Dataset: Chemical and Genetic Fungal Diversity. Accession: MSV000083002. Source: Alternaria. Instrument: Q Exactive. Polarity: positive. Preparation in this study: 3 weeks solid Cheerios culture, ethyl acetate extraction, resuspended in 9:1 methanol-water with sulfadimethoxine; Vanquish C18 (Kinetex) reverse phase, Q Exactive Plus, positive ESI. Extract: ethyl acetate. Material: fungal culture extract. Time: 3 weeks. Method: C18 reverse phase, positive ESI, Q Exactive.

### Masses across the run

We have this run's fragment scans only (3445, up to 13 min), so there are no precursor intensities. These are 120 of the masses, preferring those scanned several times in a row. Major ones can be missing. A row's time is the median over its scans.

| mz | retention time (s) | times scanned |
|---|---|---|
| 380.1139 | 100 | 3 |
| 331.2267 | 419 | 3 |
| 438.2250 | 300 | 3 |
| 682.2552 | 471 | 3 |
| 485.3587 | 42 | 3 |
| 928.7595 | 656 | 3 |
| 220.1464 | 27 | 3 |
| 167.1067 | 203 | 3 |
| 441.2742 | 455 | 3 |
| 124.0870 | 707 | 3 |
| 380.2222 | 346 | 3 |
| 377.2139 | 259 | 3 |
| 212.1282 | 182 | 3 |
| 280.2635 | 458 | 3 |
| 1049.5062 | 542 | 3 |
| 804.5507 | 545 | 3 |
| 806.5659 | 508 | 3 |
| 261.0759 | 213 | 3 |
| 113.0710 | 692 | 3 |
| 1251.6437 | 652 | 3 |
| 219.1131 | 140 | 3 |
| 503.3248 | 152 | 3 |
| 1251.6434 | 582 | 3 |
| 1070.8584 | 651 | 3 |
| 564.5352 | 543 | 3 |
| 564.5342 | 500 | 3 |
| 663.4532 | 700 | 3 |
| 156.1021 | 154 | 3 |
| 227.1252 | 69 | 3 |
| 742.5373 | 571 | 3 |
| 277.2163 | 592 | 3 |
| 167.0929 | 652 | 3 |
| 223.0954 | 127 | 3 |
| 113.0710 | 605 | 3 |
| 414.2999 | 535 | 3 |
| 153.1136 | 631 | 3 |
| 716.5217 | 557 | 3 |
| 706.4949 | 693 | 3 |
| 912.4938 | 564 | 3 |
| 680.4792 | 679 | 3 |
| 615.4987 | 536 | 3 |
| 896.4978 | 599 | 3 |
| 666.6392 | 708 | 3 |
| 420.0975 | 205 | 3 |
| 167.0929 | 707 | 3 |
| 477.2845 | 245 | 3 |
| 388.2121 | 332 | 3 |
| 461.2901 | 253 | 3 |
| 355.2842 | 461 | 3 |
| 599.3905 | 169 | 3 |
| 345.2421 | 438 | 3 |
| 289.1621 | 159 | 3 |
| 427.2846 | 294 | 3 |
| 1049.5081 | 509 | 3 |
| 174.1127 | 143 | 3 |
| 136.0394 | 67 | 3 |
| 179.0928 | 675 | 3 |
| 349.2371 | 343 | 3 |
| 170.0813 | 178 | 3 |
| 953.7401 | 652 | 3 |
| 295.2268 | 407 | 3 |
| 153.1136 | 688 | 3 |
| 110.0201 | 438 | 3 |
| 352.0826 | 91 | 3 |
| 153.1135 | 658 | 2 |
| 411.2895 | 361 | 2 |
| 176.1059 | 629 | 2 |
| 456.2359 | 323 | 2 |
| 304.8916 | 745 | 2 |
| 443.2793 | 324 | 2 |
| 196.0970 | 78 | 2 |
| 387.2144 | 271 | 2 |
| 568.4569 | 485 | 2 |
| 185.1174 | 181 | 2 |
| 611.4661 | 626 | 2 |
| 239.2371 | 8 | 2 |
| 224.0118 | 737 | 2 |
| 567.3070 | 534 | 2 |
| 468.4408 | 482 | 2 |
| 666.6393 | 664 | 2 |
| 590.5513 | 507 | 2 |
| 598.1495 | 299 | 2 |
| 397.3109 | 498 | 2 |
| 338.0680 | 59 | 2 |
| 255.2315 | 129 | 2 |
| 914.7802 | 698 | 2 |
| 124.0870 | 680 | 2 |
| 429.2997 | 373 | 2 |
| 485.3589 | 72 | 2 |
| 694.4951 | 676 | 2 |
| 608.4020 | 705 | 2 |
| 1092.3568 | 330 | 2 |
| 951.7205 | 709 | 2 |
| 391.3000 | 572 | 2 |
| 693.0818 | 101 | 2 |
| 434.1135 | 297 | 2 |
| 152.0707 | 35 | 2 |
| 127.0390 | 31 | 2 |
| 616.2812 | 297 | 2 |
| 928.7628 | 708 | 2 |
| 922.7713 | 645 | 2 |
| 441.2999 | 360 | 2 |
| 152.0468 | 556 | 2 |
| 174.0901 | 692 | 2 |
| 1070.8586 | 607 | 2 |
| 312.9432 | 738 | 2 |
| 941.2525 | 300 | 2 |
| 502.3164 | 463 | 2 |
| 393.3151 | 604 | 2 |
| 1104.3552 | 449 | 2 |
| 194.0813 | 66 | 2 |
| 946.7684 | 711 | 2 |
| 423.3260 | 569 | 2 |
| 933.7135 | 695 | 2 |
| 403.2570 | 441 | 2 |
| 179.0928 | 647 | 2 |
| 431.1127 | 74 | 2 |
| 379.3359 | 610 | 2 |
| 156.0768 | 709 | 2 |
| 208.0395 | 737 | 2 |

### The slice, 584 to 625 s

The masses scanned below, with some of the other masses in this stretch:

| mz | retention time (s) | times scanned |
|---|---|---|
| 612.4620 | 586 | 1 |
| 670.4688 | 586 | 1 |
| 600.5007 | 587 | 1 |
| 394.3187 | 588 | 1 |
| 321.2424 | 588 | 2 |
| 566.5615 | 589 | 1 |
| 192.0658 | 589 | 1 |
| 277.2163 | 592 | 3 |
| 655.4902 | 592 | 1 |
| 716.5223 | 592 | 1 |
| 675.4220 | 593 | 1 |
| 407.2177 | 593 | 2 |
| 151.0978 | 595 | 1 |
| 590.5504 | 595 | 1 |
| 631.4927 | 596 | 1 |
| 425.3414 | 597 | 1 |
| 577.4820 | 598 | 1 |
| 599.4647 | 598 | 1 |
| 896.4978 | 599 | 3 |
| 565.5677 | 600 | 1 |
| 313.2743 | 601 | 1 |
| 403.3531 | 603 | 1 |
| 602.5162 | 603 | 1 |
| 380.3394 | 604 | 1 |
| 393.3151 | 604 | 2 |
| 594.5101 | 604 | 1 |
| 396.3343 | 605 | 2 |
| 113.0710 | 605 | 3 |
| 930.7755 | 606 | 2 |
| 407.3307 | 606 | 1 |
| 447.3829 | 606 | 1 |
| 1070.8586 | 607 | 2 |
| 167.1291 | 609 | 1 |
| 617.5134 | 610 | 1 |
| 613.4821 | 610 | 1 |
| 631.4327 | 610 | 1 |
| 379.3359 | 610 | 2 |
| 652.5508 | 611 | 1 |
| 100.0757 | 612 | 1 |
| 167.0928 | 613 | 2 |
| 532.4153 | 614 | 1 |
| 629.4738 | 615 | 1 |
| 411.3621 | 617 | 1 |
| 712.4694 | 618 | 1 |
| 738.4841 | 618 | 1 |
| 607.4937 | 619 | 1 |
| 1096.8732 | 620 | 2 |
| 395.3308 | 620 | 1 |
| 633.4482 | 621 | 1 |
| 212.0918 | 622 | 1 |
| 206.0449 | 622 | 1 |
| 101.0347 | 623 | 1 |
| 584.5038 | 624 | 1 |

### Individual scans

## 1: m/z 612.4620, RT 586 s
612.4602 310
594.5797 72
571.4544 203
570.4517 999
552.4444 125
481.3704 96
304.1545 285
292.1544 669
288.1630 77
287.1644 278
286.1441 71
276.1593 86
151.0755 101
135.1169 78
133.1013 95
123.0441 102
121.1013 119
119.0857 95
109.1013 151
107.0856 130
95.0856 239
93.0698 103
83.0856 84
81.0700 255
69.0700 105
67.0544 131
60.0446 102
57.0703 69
Ion formula probably C38H62NO5+. Estimated probability 0.65.
Annotated peaks: m/z 57.0703 C4H9+; m/z 60.0446 C2H6NO+; m/z 67.0544 C5H7+; m/z 69.0700 C5H9+; m/z 81.0700 C6H9+; m/z 83.0856 C6H11+; m/z 93.0698 C7H9+; m/z 95.0856 C7H11+; m/z 107.0856 C8H11+; m/z 109.1013 C8H13+; m/z 119.0857 C9H11+; m/z 121.1013 C9H13+; m/z 123.0441 C7H7O2+; m/z 133.1013 C10H13+; m/z 135.1169 C10H15+; m/z 151.0755 C9H11O2+; m/z 276.1593 C16H22NO3+; m/z 286.1441 C17H20NO3+; m/z 287.1644 C18H23O3+; m/z 292.1544 C16H22NO4+; m/z 304.1545 C17H22NO4+; m/z 570.4517 C36H60NO4+ (C2H2O lost); m/z 612.4602 precursor

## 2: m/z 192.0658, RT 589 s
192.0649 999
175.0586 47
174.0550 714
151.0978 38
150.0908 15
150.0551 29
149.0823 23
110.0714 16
Ion formula probably C10H10NO3+. This spectrum alone may not be enough to confirm it. Estimated probability 0.84.
Annotated peaks: m/z 150.0551 C8H8NO2+ (C2H2O lost); m/z 174.0550 C10H8NO2+ (H2O lost); m/z 192.0649 precursor

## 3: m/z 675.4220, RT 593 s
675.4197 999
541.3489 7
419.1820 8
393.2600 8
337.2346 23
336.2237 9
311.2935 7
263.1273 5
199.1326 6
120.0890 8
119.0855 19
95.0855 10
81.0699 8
Ion formula probably C40H60NaO7+. This ion alone may not settle the call. Estimated probability 0.52.
Annotated peaks: m/z 81.0699 C6H9+; m/z 95.0855 C7H11+; m/z 119.0855 C9H11+; m/z 199.1326 C11H19O3+; m/z 263.1273 C15H19O4+; m/z 337.2346 C18H34NaO4+; m/z 393.2600 C21H38NaO5+; m/z 419.1820 C24H28NaO5+; m/z 541.3489 C31H50NaO6+; m/z 675.4197 precursor

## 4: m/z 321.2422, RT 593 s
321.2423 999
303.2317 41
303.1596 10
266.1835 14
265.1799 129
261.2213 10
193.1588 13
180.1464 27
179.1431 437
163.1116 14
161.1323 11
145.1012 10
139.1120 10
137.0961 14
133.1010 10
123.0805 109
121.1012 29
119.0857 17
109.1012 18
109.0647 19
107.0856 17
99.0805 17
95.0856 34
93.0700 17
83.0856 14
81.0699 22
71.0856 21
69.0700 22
Tentatively the lipid FA 20:4;O (C20H32O3, [M+H]+). Estimated probability 0.53.
Annotated peaks: m/z 69.0700 C5H9+; m/z 71.0856 C5H11+; m/z 81.0699 C6H9+; m/z 95.0856 C7H11+; m/z 109.0647 C7H9O+; m/z 109.1012 C8H13+; m/z 121.1012 C9H13+; m/z 123.0805 C8H11O+; m/z 179.1431 C12H19O+; m/z 265.1799 C16H25O3+ (C4H8 lost); m/z 303.2317 C20H31O2+ (H2O lost); m/z 321.2423 precursor

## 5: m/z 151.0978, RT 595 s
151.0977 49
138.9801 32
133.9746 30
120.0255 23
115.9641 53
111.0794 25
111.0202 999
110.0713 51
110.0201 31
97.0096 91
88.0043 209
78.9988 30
Ion formula probably C7H11N4+. This ion alone may not settle the call. Some main peaks are unassigned, so the spectrum may be mixed.

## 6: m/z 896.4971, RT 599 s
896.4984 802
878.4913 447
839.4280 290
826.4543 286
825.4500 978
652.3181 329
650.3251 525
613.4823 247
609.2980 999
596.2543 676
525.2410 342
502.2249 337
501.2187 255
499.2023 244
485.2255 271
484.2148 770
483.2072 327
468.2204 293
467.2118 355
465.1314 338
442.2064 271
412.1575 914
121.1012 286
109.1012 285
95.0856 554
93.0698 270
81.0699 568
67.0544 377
By mass alone: 121.1012 C9H13+, 109.1012 C8H13+, 95.0856 C7H11+, 93.0698 C7H9+, 81.0699 C6H9+, 67.0544 C5H7+. No confident formula. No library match.

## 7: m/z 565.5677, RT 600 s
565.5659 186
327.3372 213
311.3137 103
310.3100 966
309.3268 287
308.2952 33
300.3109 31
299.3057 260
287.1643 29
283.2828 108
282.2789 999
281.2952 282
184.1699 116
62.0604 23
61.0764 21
[M+H]+ of C36H72N2O2; probably N-[2-(hexadecanoylamino)ethyl]octadecanamide, CCCCCCCCCCCCCCCCCC(=O)NCCNC(=O)CCCCCCCCCCCCCCC or a near isomer. Estimated probability 0.73. Likely class: Fatty Acyls.
Annotated peaks: m/z 184.1699 C11H22NO+; m/z 281.2952 C18H37N2+; m/z 282.2789 C18H36NO+; m/z 299.3057 C18H39N2O+; m/z 309.3268 C20H41N2+; m/z 310.3100 C20H40NO+; m/z 327.3372 C20H43N2O+; m/z 565.5659 precursor

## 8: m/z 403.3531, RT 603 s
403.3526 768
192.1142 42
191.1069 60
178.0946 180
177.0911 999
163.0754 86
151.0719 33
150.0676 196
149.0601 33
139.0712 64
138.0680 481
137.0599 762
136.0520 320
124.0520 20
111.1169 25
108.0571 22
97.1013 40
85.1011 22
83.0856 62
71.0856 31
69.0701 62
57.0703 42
Tentative formulas, best first: C22H47N2O4+, score 0.66. Under C22H47N2O4+: fragment formulas: 191.1069 C12H15O2+, 177.0911 C11H13O2+, 163.0754 C10H11O2+, 137.0599 C8H9O2+, 83.0856 C6H11+, 69.0701 C5H9+, 57.0703 C4H9+. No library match.

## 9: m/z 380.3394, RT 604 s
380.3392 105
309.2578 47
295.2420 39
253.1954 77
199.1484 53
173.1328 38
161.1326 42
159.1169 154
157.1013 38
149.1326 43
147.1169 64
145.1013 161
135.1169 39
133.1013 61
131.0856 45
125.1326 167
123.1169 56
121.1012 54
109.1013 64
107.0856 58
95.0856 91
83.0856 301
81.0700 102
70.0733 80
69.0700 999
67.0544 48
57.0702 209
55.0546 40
Ion formula C28H43+; adduct and structure open. Estimated probability 0.97. Likely class: Steroids and steroid derivatives. What was isolated is the M+1 isotope of that ion.

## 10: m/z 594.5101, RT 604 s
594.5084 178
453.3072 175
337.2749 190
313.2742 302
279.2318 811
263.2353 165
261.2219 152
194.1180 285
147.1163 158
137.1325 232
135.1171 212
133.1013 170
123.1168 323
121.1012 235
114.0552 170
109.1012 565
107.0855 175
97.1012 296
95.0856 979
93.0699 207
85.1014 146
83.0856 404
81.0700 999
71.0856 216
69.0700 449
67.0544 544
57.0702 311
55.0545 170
Ion formula probably C36H68NO5+. Estimated probability 0.88.
Annotated peaks: m/z 55.0545 C4H7+; m/z 57.0702 C4H9+; m/z 67.0544 C5H7+; m/z 69.0700 C5H9+; m/z 71.0856 C5H11+; m/z 81.0700 C6H9+; m/z 83.0856 C6H11+; m/z 85.1014 C6H13+; m/z 93.0699 C7H9+; m/z 95.0856 C7H11+; m/z 97.1012 C7H13+; m/z 107.0855 C8H11+; m/z 109.1012 C8H13+; m/z 121.1012 C9H13+; m/z 123.1168 C9H15+; m/z 133.1013 C10H13+; m/z 135.1171 C10H15+; m/z 137.1325 C10H17+; m/z 147.1163 C11H15+; m/z 194.1180 C11H16NO2+; m/z 261.2219 C18H29O+; m/z 279.2318 C18H31O2+; m/z 313.2742 C19H37O3+; m/z 337.2749 C21H37O3+; m/z 594.5084 precursor

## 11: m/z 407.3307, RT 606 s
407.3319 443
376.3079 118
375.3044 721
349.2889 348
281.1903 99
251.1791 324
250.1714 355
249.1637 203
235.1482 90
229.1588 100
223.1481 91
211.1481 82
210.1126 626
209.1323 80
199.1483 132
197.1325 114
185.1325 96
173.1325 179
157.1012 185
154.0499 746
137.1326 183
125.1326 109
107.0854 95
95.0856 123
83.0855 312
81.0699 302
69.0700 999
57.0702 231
Ion formula probably C29H43O+. Estimated probability 0.59.
Structure candidates for C29H46O3 [M+H-2H2O]+, most likely first: COC1C=C2C(=CCC3(C)C2CCC3C(C)C=CC(C)C(C)C)C2(C)CCC(O)CC12O, p=0.17; something else, p=0.83
Annotated peaks: m/z 57.0702 C4H9+; m/z 69.0700 C5H9+; m/z 81.0699 C6H9+; m/z 83.0855 C6H11+; m/z 95.0856 C7H11+; m/z 107.0854 C8H11+; m/z 125.1326 C9H17+; m/z 137.1326 C10H17+; m/z 157.1012 C12H13+; m/z 173.1325 C13H17+; m/z 185.1325 C14H17+; m/z 197.1325 C15H17+; m/z 199.1483 C15H19+; m/z 209.1323 C16H17+; m/z 211.1481 C16H19+; m/z 223.1481 C17H19+; m/z 229.1588 C16H21O+; m/z 235.1482 C18H19+; m/z 249.1637 C19H21+; m/z 250.1714 C19H22+•; m/z 251.1791 C19H23+; m/z 281.1903 C20H25O+; m/z 349.2889 C26H37+ (C3H6O lost); m/z 375.3044 C28H39+ (CH4O lost); m/z 407.3319 precursor

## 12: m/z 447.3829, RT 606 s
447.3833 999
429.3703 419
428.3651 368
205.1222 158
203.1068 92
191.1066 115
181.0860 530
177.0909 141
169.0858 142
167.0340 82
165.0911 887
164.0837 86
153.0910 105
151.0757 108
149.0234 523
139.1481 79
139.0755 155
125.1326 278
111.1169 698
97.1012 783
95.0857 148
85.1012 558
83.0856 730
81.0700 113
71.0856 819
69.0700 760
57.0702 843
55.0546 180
Ion formula C29H51O3+; adduct and structure open. Estimated probability 0.95. Likely class: Prenol lipids. This scan alone may not settle the call.
Annotated peaks: m/z 55.0546 C4H7+; m/z 57.0702 C4H9+; m/z 69.0700 C5H9+; m/z 71.0856 C5H11+; m/z 81.0700 C6H9+; m/z 83.0856 C6H11+; m/z 85.1012 C6H13+; m/z 95.0857 C7H11+; m/z 97.1012 C7H13+; m/z 111.1169 C8H15+; m/z 125.1326 C9H17+; m/z 139.0755 C8H11O2+; m/z 139.1481 C10H19+; m/z 151.0757 C9H11O2+; m/z 153.0910 C9H13O2+; m/z 165.0911 C10H13O2+; m/z 169.0858 C9H13O3+; m/z 177.0909 C11H13O2+; m/z 181.0860 C10H13O3+; m/z 191.1066 C12H15O2+; m/z 203.1068 C13H15O2+; m/z 205.1222 C13H17O2+; m/z 428.3651 C29H48O2+•; m/z 447.3833 precursor

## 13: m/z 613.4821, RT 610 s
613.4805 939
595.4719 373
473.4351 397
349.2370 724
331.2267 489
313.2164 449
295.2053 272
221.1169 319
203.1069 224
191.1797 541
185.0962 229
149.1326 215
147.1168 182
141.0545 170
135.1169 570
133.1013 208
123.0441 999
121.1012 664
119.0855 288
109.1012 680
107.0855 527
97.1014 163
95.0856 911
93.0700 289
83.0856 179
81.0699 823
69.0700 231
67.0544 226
Ion formula probably C39H65O5+. This ion alone may not settle the call. Estimated probability 0.89.
Annotated peaks: m/z 67.0544 C5H7+; m/z 69.0700 C5H9+; m/z 81.0699 C6H9+; m/z 83.0856 C6H11+; m/z 93.0700 C7H9+; m/z 95.0856 C7H11+; m/z 97.1014 C7H13+; m/z 107.0855 C8H11+; m/z 109.1012 C8H13+; m/z 119.0855 C9H11+; m/z 121.1012 C9H13+; m/z 123.0441 C7H7O2+; m/z 133.1013 C10H13+; m/z 135.1169 C10H15+; m/z 141.0545 C7H9O3+; m/z 147.1168 C11H15+; m/z 149.1326 C11H17+; m/z 185.0962 C13H13O+; m/z 191.1797 C14H23+; m/z 203.1069 C13H15O2+; m/z 221.1169 C13H17O3+; m/z 295.2053 C21H27O+; m/z 313.2164 C21H29O2+; m/z 331.2267 C21H31O3+; m/z 349.2370 C21H33O4+; m/z 473.4351 C32H57O2+; m/z 595.4719 C39H63O4+ (H2O lost); m/z 613.4805 precursor

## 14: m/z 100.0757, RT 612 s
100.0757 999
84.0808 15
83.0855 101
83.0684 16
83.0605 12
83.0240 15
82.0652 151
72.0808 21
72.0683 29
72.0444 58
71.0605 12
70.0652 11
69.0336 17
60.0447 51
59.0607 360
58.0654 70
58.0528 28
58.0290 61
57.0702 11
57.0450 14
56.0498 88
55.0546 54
Ion formula C5H10NO+; adduct and structure open. Estimated probability 0.99.
Annotated peaks: m/z 55.0546 C4H7+ (CH3NO lost); m/z 56.0498 C3H6N+ (C2H4O lost); m/z 58.0290 C2H4NO+ (C3H6 lost); m/z 58.0654 C3H8N+ (C2H2O lost); m/z 60.0447 C2H6NO+ (C3H4 lost); m/z 69.0336 C4H5O+ (CH5N lost); m/z 72.0444 C3H6NO+ (C2H4 lost); m/z 72.0808 C4H10N+ (CO lost); m/z 82.0652 C5H8N+ (H2O lost); m/z 100.0757 precursor

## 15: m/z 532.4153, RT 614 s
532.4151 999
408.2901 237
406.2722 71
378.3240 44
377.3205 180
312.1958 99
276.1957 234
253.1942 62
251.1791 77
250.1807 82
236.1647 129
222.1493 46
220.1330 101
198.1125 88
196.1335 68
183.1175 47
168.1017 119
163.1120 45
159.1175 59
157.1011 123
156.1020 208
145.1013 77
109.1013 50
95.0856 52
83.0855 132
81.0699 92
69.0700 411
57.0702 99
Tentative formulas, best first: C36H54NO2+, score 0.78. Under C36H54NO2+: fragment formulas: 408.2901 C27H38NO2+, 377.3205 C28H41+, 312.1958 C20H26NO2+, 276.1957 C17H26NO2+, 253.1942 C19H25+, 251.1791 C19H23+, 250.1807 C15H24NO2+, 236.1647 C14H22NO2+, 222.1493 C13H20NO2+, 220.1330 C13H18NO2+, 196.1335 C11H18NO2+, 183.1175 C14H15+, 168.1017 C9H14NO2+, 163.1120 C11H15O+, 159.1175 C12H15+, 157.1011 C12H13+, 156.1020 C8H14NO2+, 145.1013 C11H13+, 109.1013 C8H13+, 95.0856 C7H11+, 83.0855 C6H11+, 81.0699 C6H9+, 69.0700 C5H9+, 57.0702 C4H9+. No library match.

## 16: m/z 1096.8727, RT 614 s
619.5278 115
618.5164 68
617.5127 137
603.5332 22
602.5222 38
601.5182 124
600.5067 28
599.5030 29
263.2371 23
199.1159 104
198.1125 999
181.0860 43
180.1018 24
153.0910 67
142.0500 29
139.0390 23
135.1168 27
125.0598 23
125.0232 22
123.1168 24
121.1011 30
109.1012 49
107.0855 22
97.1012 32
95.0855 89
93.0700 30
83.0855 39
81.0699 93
By mass alone: 95.0855 C7H11+, 81.0699 C6H9+. No confident formula. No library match.

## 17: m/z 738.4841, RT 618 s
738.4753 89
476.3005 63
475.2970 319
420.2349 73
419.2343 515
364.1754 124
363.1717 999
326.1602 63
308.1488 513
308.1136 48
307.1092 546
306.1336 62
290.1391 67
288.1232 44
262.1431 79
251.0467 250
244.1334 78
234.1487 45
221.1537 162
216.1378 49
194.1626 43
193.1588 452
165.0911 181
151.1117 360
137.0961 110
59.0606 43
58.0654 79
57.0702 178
By mass alone: 165.0911 C10H13O2+, 151.1117 C10H15O+, 137.0961 C9H13O+, 58.0654 C3H8N+, 57.0702 C4H9+. No confident formula. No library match.

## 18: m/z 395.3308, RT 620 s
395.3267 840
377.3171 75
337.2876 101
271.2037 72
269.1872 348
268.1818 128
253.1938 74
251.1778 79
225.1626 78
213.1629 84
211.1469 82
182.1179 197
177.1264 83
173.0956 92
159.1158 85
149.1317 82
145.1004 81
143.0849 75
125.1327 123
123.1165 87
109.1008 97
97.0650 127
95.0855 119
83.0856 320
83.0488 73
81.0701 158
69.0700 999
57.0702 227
By mass alone: 125.1327 C9H17+, 123.1165 C9H15+, 109.1008 C8H13+, 97.0650 C6H9O+, 95.0855 C7H11+, 83.0856 C6H11+, 83.0488 C5H7O+, 81.0701 C6H9+, 69.0700 C5H9+, 57.0702 C4H9+. No confident formula. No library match.

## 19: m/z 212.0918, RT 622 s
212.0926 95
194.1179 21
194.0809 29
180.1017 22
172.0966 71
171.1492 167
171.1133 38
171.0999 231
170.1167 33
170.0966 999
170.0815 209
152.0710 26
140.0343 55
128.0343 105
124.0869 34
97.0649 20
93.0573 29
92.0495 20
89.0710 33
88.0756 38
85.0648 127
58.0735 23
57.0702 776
Ion formula C10H14NO4+; adduct and structure open. Some main peaks are unassigned, so the spectrum may be mixed.

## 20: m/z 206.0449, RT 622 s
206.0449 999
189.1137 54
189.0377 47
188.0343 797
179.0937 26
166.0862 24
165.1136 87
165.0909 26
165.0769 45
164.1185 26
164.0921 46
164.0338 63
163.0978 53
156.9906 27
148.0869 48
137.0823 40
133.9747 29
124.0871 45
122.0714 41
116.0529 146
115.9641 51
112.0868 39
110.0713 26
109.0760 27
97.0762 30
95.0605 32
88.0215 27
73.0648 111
Mass differences fit H2O to 188.0343. Tentative formulas, best first: C10H8NO4+, score 0.67. Top candidate: [M+H]+ of C10H7NO4. Under C10H8NO4+: fragment formulas: 188.0343 C10H6NO3+, 164.0338 C8H6NO3+. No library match.

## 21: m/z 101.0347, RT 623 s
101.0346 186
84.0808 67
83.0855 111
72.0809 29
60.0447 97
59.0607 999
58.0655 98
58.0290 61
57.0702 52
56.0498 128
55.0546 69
Ion C3H5N2O2+, likely [M+H]+ of C3H4N2O2; structure open. Some main peaks are unassigned, so the spectrum may be mixed.

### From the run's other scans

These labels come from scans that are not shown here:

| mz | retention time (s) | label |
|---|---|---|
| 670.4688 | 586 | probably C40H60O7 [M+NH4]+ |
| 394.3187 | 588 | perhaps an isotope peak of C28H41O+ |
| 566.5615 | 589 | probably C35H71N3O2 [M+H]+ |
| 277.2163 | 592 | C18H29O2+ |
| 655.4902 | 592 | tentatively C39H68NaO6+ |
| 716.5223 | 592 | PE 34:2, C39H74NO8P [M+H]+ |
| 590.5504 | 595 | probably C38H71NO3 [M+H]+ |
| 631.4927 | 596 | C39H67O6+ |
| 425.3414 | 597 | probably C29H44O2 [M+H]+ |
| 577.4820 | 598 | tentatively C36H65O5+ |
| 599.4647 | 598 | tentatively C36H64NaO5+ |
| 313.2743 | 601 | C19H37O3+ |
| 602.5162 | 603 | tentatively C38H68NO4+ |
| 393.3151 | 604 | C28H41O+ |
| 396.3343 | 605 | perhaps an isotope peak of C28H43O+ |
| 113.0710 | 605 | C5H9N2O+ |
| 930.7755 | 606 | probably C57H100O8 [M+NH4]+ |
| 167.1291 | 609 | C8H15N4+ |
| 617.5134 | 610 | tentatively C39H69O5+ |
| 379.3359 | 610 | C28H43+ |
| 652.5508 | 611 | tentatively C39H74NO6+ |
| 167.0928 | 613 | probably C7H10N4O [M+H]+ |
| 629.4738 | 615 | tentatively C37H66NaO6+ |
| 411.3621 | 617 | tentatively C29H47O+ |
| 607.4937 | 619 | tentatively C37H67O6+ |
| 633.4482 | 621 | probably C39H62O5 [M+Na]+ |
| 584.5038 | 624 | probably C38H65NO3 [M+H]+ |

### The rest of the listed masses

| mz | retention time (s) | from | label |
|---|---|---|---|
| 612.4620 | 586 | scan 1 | tentatively C38H62NO5+ |
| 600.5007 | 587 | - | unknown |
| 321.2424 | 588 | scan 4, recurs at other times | tentatively FA 20:4;O, C20H32O3 [M+H]+ (perhaps background, or a peak's tail) |
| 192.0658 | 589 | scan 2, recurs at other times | tentatively C10H10NO3+ (perhaps background, or a peak's tail) |
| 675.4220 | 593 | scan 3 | tentatively C40H60NaO7+ |
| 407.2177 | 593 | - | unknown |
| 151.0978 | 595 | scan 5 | tentatively C7H11N4+ (the spectrum may be mixed) |
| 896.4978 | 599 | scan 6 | unknown |
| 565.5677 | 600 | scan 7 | likely N-[2-(hexadecanoylamino)ethyl]octadecanamide or an isomer, C36H72N2O2 [M+H]+, usually a lab contaminant |
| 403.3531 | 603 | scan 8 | unknown |
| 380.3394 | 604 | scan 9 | perhaps an isotope peak of C28H43+ |
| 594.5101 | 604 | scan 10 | tentatively C36H68NO5+ |
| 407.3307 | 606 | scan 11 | tentatively C29H43O+ |
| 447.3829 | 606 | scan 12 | probably C29H51O3+ |
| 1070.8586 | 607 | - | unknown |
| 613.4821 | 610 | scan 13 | tentatively C39H65O5+ |
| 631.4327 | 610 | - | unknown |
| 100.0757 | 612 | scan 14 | C5H10NO+ |
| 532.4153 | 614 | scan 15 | unknown |
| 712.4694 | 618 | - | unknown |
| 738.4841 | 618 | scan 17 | unknown |
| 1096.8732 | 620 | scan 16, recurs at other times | unknown (perhaps background, or a peak's tail) |
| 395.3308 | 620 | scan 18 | unknown |
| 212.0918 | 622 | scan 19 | probably C10H14NO4+ (the spectrum may be mixed) |
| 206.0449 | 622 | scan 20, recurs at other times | unknown (perhaps background, or a peak's tail) |
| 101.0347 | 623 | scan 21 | probably C3H4N2O2 [M+H]+ (the spectrum may be mixed) |